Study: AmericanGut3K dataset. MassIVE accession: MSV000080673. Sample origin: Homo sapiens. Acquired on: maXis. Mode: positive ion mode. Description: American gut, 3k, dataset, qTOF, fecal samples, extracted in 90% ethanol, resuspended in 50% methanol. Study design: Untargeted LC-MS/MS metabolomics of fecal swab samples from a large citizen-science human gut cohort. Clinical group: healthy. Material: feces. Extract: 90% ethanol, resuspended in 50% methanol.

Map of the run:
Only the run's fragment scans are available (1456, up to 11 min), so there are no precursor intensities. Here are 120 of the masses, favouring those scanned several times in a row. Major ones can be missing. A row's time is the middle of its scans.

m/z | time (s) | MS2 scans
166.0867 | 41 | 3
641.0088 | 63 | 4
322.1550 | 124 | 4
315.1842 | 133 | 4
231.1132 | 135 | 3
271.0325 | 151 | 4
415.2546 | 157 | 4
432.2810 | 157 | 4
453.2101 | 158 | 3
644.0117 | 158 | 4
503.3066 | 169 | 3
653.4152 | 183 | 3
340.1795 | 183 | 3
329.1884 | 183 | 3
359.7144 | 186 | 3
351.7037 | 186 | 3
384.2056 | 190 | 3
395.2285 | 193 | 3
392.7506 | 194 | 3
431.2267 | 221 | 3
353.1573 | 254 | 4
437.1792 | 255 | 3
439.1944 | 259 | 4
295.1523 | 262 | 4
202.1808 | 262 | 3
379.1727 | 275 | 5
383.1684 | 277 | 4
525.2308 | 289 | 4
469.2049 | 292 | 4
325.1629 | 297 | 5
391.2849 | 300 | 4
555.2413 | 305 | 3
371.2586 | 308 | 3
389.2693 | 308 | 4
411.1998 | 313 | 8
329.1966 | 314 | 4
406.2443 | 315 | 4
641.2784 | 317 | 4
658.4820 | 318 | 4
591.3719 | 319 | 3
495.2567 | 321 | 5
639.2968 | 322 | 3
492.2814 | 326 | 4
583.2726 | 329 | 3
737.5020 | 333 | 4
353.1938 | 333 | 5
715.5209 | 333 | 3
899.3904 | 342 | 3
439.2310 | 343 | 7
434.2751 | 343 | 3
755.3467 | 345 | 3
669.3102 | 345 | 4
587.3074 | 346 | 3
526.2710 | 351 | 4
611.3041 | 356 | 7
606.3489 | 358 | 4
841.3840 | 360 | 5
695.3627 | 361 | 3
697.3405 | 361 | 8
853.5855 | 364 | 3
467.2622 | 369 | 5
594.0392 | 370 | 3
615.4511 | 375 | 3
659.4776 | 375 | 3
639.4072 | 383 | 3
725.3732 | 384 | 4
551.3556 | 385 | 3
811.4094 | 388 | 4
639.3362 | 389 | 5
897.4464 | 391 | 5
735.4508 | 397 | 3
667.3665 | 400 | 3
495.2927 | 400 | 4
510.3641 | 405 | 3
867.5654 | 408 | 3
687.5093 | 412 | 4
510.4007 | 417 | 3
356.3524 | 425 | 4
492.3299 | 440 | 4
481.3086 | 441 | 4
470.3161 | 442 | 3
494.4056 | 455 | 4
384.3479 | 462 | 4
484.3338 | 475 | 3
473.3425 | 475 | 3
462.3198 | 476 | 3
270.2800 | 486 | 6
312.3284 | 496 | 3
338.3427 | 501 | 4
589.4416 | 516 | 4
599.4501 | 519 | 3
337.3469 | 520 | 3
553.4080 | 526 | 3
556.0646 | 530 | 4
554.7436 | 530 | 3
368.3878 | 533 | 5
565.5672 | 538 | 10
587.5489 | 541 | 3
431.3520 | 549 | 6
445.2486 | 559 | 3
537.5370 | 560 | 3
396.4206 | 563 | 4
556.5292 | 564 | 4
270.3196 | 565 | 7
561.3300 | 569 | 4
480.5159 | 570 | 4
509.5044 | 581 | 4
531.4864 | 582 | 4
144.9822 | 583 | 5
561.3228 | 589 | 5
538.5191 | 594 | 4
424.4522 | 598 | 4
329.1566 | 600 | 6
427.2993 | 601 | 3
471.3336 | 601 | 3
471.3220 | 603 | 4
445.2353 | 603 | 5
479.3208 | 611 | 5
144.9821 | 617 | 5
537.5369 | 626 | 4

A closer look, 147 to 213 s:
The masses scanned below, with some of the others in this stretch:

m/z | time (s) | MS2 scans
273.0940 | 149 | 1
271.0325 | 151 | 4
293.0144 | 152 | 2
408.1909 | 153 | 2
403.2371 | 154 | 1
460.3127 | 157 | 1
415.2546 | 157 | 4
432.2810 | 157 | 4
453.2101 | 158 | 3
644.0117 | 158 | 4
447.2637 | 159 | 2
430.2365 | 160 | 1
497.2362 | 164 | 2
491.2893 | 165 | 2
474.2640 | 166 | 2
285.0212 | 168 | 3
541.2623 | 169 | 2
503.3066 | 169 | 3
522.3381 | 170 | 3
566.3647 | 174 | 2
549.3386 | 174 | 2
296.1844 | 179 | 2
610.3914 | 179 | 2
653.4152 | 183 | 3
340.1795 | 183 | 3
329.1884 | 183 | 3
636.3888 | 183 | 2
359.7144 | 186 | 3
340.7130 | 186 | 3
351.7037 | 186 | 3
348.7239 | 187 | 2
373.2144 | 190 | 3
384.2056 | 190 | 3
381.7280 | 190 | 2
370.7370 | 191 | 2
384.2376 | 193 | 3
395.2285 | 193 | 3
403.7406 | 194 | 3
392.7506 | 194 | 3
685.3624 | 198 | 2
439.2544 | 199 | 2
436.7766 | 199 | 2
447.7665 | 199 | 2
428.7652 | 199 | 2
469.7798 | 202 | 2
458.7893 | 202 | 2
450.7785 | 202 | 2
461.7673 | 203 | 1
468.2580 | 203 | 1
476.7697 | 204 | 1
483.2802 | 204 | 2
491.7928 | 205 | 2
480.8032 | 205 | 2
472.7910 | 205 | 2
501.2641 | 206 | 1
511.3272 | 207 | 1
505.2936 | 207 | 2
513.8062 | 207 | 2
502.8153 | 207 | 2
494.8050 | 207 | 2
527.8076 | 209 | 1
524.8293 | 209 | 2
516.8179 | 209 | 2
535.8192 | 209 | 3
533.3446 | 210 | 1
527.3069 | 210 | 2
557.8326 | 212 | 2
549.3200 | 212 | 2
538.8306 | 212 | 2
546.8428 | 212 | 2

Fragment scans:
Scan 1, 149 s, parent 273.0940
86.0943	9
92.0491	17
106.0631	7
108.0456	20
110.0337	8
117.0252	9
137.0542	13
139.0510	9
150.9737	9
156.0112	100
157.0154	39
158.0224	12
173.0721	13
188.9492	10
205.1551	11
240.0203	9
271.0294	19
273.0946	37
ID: Small ions: 110.0337 C4H4N3O+, 92.0491 C6H6N+.

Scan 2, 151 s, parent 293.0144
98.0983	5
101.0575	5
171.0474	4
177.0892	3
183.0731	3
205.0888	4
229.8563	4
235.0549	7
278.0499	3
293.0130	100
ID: Tentative composition C9H10N4NaO2S2+. Another ion of the same compound would help confirm this.

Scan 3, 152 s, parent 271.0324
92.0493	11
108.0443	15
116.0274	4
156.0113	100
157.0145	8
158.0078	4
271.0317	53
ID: Neutral formula C9H10N4O2S2 ([M+H]+); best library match sulfamethizole, SMILES Cc1nnc(NS(=O)(=O)c2ccc(N)cc2)s1.
Peak formulas, by exact mass: 92.0493: C6H6N+ from *c1ccc(N)cc1; 108.0443: C6H6NO+; 116.0274: C3H6N3S+; 156.0113: C6H6NO2S+ from *S(=O)(=O)c1ccc(N)cc1; 271.0317: C9H11N4O2S2+ (precursor)

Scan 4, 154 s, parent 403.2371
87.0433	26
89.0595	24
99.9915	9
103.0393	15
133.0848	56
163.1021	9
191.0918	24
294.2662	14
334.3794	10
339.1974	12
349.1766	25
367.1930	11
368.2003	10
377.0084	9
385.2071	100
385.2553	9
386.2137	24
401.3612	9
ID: Reads as magnesium adduct ion (MgC14H36N4O6Na+). A better scan would help confirm this. Confidence 0.67.

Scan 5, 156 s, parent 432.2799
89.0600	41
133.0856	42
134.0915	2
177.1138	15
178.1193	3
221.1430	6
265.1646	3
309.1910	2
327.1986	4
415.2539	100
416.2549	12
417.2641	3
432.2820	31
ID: Likely Nonaethylene glycol, OCCOCCOCCOCCOCCOCCOCCOCCOCCO (C18H38O10, [M+NH4]+). Confidence 0.86.
Possible structures for C18H38O10 [M+NH4]+ (probability): Nonaethylene glycol, OCCOCCOCCOCCOCCOCCOCCOCCOCCO, p=86%; something else, p=14%
Peak formulas, by exact mass: 89.0600: C4H9O2+ from *CCOCCO; 133.0856: C6H13O3+ from *CCOCCOCCO; 177.1138: C11H15NO+•; 327.1986: C14H31O8+ from *OCCOCCOCCOCCOCCOCCOCCO; 415.2539: C18H39O10+ (NH3 lost); 432.2820: C18H42NO10+ (precursor)

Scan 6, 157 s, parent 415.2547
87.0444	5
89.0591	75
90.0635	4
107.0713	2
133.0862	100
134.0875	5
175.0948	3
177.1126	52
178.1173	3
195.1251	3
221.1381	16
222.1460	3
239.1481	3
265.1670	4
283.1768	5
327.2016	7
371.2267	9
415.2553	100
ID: Appears at about the same time as scan 5, and the two masses fit one molecule, C18H38O10, as [M+NH4]+ there and [M+H]+ here. Neutral formula C18H38O10 ([M+H]+); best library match Nonaethylene glycol, SMILES C(O)COCCOCCOCCOCCOCCOCCOCCOCCO.
Peak formulas, by exact mass: 87.0444: C4H7O2+; 89.0591: C4H9O2+ from *CCOCCO; 133.0862: C6H13O3+ from *CCOCCOCCO; 177.1126: C8H17O4+ from *CCOCCOCCOCCO; 221.1381: C10H21O5+ from *CCOCCOCCOCCOCCO; 239.1481: C10H23O6+ from *OCCOCCOCCOCCOCCO; 327.2016: C14H31O8+ from *OCCOCCOCCOCCOCCOCCOCCO; 371.2267: C16H35O9+ (C2H4O lost); 415.2553: C18H39O10+ (precursor)

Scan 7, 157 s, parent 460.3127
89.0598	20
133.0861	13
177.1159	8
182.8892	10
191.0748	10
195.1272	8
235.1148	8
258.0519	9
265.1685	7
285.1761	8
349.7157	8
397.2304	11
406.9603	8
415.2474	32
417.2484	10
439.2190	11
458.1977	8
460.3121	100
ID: Tentative composition C20H46NO10+. A better scan would help confirm this.

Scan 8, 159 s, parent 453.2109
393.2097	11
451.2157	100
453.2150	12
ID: Appears at about the same time as scan 5, and the two masses fit one molecule, C18H38O10, as [M+NH4]+ there and [M+K]+ here. That would make the ion C18H38KO10+.

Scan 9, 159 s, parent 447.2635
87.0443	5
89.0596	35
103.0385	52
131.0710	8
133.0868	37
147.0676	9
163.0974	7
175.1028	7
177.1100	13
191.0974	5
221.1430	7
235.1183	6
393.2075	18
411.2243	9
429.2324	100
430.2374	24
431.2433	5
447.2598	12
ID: Small ions: 131.0710 C6H11O3+, 103.0385 C4H7O3+, 89.0596 C4H9O2+.

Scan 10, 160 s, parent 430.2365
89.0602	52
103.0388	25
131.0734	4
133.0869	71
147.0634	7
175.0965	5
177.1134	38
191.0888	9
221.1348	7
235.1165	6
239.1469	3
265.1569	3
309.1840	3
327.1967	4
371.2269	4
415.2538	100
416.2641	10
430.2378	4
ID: Small ions: 103.0388 C4H7O3+, 89.0602 C4H9O2+.

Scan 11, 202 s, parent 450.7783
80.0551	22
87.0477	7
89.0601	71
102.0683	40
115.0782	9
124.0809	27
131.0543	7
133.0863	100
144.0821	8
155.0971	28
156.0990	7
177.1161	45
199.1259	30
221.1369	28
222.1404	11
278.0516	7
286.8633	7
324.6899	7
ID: Small ions: 133.0863 C6H13O3+, 89.0601 C4H9O2+.

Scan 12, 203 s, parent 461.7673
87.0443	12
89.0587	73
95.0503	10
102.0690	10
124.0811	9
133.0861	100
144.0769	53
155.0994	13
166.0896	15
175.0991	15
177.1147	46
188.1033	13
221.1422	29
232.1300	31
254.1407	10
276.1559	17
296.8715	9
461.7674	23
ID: Small ions: 133.0861 C6H13O3+, 89.0587 C4H9O2+, 87.0443 C4H7O2+.

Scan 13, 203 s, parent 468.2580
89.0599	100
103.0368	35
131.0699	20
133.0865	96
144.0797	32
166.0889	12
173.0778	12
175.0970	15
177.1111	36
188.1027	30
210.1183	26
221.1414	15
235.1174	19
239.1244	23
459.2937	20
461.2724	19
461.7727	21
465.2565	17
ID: Small ions: 144.0797 C10H10N+, 133.0865 C6H13O3+, 89.0599 C4H9O2+.

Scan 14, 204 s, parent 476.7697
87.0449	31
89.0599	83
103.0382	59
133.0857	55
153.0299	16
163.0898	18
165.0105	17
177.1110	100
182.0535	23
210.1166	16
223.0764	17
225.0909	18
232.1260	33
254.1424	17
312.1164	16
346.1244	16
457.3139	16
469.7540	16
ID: Small ions: 103.0382 C4H7O3+, 89.0599 C4H9O2+, 87.0449 C4H7O2+.

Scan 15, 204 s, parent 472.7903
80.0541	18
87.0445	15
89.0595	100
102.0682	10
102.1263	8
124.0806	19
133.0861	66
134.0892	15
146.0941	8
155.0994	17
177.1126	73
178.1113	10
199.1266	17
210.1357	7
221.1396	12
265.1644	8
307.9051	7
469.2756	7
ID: Small ions: 133.0861 C6H13O3+, 89.0595 C4H9O2+, 87.0445 C4H7O2+.

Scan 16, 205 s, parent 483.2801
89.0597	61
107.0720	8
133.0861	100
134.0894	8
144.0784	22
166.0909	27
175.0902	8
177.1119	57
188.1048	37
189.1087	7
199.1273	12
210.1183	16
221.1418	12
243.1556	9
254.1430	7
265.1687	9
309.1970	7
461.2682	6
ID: Small ions: 133.0861 C6H13O3+, 89.0597 C4H9O2+.

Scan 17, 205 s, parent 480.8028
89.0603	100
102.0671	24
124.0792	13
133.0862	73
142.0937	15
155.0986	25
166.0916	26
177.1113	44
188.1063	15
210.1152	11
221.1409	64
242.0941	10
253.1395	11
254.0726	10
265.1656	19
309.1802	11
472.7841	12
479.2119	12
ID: Small ions: 133.0862 C6H13O3+, 89.0603 C4H9O2+.

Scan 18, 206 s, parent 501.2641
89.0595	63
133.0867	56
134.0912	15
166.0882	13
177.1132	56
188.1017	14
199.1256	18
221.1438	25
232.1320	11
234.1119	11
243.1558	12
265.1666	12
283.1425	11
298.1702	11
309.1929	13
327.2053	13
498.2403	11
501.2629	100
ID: Small ions: 133.0867 C6H13O3+, 89.0595 C4H9O2+.

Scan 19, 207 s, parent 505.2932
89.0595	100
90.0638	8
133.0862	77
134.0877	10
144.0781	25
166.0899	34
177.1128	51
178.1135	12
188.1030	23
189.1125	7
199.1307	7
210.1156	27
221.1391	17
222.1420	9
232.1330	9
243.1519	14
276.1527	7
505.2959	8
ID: Small ions: 133.0862 C6H13O3+, 89.0595 C4H9O2+.

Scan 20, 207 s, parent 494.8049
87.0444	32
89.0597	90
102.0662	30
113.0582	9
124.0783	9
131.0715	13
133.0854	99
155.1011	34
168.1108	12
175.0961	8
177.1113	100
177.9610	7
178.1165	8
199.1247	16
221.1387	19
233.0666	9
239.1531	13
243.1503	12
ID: Small ions: 89.0597 C4H9O2+, 87.0444 C4H7O2+.

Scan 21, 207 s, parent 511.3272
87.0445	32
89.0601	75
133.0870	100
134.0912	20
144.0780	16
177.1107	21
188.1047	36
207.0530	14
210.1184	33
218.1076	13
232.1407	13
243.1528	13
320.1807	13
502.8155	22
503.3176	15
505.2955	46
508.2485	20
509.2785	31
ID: Tentative composition C28H47O8+.

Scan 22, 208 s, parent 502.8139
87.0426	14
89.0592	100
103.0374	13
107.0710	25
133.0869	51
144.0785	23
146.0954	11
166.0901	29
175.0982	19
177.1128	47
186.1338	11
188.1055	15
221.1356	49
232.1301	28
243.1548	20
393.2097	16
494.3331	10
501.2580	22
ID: Small ions: 146.0954 C10H12N+, 107.0710 C4H11O3+, 89.0592 C4H9O2+.

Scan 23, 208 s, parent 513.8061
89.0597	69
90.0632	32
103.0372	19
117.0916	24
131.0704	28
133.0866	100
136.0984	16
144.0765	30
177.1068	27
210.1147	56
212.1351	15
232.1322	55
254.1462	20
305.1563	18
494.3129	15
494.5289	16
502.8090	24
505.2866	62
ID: Small ions: 133.0866 C6H13O3+, 131.0704 C6H11O3+, 117.0916 C6H13O2+, 89.0597 C4H9O2+.

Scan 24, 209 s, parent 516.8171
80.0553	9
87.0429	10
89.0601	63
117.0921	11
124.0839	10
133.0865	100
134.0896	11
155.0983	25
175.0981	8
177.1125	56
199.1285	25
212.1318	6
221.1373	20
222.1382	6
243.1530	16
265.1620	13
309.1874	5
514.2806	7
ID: Small ions: 133.0865 C6H13O3+, 89.0601 C4H9O2+, 87.0429 C4H7O2+.

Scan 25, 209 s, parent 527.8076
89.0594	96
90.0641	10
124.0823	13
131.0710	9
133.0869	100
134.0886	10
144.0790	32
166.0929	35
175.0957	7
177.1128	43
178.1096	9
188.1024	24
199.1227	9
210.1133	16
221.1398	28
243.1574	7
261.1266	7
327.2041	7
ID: Small ions: 131.0710 C6H11O3+, 89.0594 C4H9O2+.

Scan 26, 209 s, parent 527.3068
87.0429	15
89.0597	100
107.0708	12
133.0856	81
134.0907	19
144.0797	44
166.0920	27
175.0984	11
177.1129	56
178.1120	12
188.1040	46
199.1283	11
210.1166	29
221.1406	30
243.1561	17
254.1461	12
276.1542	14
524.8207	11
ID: Tentative composition C24H47O12+. A better scan would help confirm this. Confidence 0.88.
Possible structures for C24H46O12 [M+H]+ (probability): C#COCCOCCOCCOCCOCCOCCOCCOCCOCCOCCOCCO, p=11%; C=C(C)C(=O)OCCOCCOCCOCCOCCOCCOCCOCCOCCOCCO, p=5%; something else, p=84%
Peak formulas, by exact mass: 87.0429: C4H7O2+; 89.0597: C4H9O2+; 107.0708: C4H11O3+; 133.0856: C6H13O3+; 177.1129: C8H17O4+

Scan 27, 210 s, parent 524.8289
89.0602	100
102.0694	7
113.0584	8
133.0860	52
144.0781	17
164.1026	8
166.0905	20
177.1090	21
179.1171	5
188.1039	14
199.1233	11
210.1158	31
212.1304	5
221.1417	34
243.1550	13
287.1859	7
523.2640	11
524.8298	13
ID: Small ions: 133.0860 C6H13O3+, 89.0602 C4H9O2+.

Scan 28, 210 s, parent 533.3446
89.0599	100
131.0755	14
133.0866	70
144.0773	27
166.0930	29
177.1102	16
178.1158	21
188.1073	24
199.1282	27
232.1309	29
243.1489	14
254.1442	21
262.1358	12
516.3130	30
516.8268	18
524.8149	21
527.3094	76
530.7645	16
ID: Small ions: 133.0866 C6H13O3+, 89.0599 C4H9O2+.

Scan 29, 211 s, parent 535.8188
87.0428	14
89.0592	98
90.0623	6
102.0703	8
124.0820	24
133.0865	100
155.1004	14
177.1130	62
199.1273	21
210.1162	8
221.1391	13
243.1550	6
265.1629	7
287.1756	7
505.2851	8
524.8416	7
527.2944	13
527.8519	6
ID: Small ions: 133.0865 C6H13O3+, 89.0592 C4H9O2+.

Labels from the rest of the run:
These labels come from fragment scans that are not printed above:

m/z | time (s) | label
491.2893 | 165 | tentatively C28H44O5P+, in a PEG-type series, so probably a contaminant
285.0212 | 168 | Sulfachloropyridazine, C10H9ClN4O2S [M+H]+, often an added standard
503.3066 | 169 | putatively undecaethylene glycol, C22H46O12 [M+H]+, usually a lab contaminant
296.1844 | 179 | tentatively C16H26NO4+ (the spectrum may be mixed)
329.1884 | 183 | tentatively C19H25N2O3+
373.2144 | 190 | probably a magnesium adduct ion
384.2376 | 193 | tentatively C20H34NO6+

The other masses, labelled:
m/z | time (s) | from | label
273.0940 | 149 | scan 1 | unknown
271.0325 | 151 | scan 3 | putatively sulfamethizole, C9H10N4O2S2 [M+H]+, often an added standard
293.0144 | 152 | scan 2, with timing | probably [M+Na]+ of the molecule that gives 271.0325 (putatively sulfamethizole), often an added standard
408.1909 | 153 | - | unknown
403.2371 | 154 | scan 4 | probably a magnesium adduct ion, in a PEG-type series, so probably a contaminant
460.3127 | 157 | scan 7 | tentatively C20H46NO10+
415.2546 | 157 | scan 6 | putatively Nonaethylene glycol, C18H38O10 [M+H]+, usually a lab contaminant
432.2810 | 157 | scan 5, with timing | probably [M+NH4]+ of the molecule that gives 415.2546 (putatively Nonaethylene glycol), usually a lab contaminant
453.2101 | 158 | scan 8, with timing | probably [M+K]+ of the molecule that gives 415.2546 (putatively Nonaethylene glycol), usually a lab contaminant
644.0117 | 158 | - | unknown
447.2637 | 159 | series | likely a PEG-type polymer or detergent, one of a series 44.026 Da apart in neutral mass
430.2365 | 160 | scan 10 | unknown
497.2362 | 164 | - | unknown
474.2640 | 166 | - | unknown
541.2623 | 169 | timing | probably [M+K]+ of the molecule that gives 503.3066 (putatively undecaethylene glycol), usually a lab contaminant
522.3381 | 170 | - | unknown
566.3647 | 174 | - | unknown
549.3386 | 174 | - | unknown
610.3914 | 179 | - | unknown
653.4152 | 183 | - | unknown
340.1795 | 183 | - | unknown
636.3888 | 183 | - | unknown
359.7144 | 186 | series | likely a PEG-type polymer or detergent, one of a series 44.026 Da apart in neutral mass
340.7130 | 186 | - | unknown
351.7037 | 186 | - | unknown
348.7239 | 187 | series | likely a PEG-type polymer or detergent, one of a series 44.026 Da apart in neutral mass
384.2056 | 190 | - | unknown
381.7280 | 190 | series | likely a PEG-type polymer or detergent, one of a series 44.026 Da apart in neutral mass
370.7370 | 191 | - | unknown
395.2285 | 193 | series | likely a PEG-type polymer or detergent, one of a series 44.026 Da apart in neutral mass
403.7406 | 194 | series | likely a PEG-type polymer or detergent, one of a series 44.026 Da apart in neutral mass
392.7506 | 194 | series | likely a PEG-type polymer or detergent, one of a series 44.026 Da apart in neutral mass
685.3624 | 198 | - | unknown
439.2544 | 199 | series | likely a PEG-type polymer or detergent, one of a series 44.026 Da apart in neutral mass
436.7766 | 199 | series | likely a PEG-type polymer or detergent, one of a series 44.026 Da apart in neutral mass
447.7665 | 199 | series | likely a PEG-type polymer or detergent, one of a series 44.026 Da apart in neutral mass
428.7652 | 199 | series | likely a PEG-type polymer or detergent, one of a series 44.026 Da apart in neutral mass
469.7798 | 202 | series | likely a PEG-type polymer or detergent, one of a series 44.026 Da apart in neutral mass
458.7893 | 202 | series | likely a PEG-type polymer or detergent, one of a series 44.026 Da apart in neutral mass
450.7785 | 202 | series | likely a PEG-type polymer or detergent, one of a series 44.026 Da apart in neutral mass
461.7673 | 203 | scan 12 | unknown
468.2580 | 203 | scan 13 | unknown
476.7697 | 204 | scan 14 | unknown
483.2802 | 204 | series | likely a PEG-type polymer or detergent, one of a series 44.026 Da apart in neutral mass
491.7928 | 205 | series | likely a PEG-type polymer or detergent, one of a series 44.026 Da apart in neutral mass
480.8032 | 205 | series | likely a PEG-type polymer or detergent, one of a series 44.026 Da apart in neutral mass
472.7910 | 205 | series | likely a PEG-type polymer or detergent, one of a series 44.026 Da apart in neutral mass
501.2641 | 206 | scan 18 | unknown
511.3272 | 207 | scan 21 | tentatively C28H47O8+
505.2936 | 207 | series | likely a PEG-type polymer or detergent, one of a series 44.026 Da apart in neutral mass
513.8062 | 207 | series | likely a PEG-type polymer or detergent, one of a series 44.026 Da apart in neutral mass
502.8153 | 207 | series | likely a PEG-type polymer or detergent, one of a series 44.026 Da apart in neutral mass
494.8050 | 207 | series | likely a PEG-type polymer or detergent, one of a series 44.026 Da apart in neutral mass
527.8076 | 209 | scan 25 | unknown
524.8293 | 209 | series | likely a PEG-type polymer or detergent, one of a series 44.026 Da apart in neutral mass
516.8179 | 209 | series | likely a PEG-type polymer or detergent, one of a series 44.026 Da apart in neutral mass
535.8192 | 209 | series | likely a PEG-type polymer or detergent, one of a series 44.026 Da apart in neutral mass
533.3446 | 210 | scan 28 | unknown
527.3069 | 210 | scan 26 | tentatively C24H47O12+, in a PEG-type series, so probably a contaminant
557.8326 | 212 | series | likely a PEG-type polymer or detergent, one of a series 44.026 Da apart in neutral mass
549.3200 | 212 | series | likely a PEG-type polymer or detergent, one of a series 44.026 Da apart in neutral mass
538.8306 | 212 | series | likely a PEG-type polymer or detergent, one of a series 44.026 Da apart in neutral mass
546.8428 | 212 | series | likely a PEG-type polymer or detergent, one of a series 44.026 Da apart in neutral mass

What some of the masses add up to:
- At 151 s, 2 masses probably come from one molecule, putatively sulfamethizole (C9H10N4O2S2), often an added standard: 271.0325 [M+H]+ and 293.0144 [M+Na]+.
- At 157 s, 3 masses probably come from one molecule, putatively Nonaethylene glycol (C18H38O10), usually a lab contaminant: 415.2546 [M+H]+, 432.2810 [M+NH4]+ and 453.2101 [M+K]+.
- At 169 s, 2 masses probably come from one molecule, putatively undecaethylene glycol (C22H46O12), usually a lab contaminant: 503.3066 [M+H]+ and 541.2623 [M+K]+.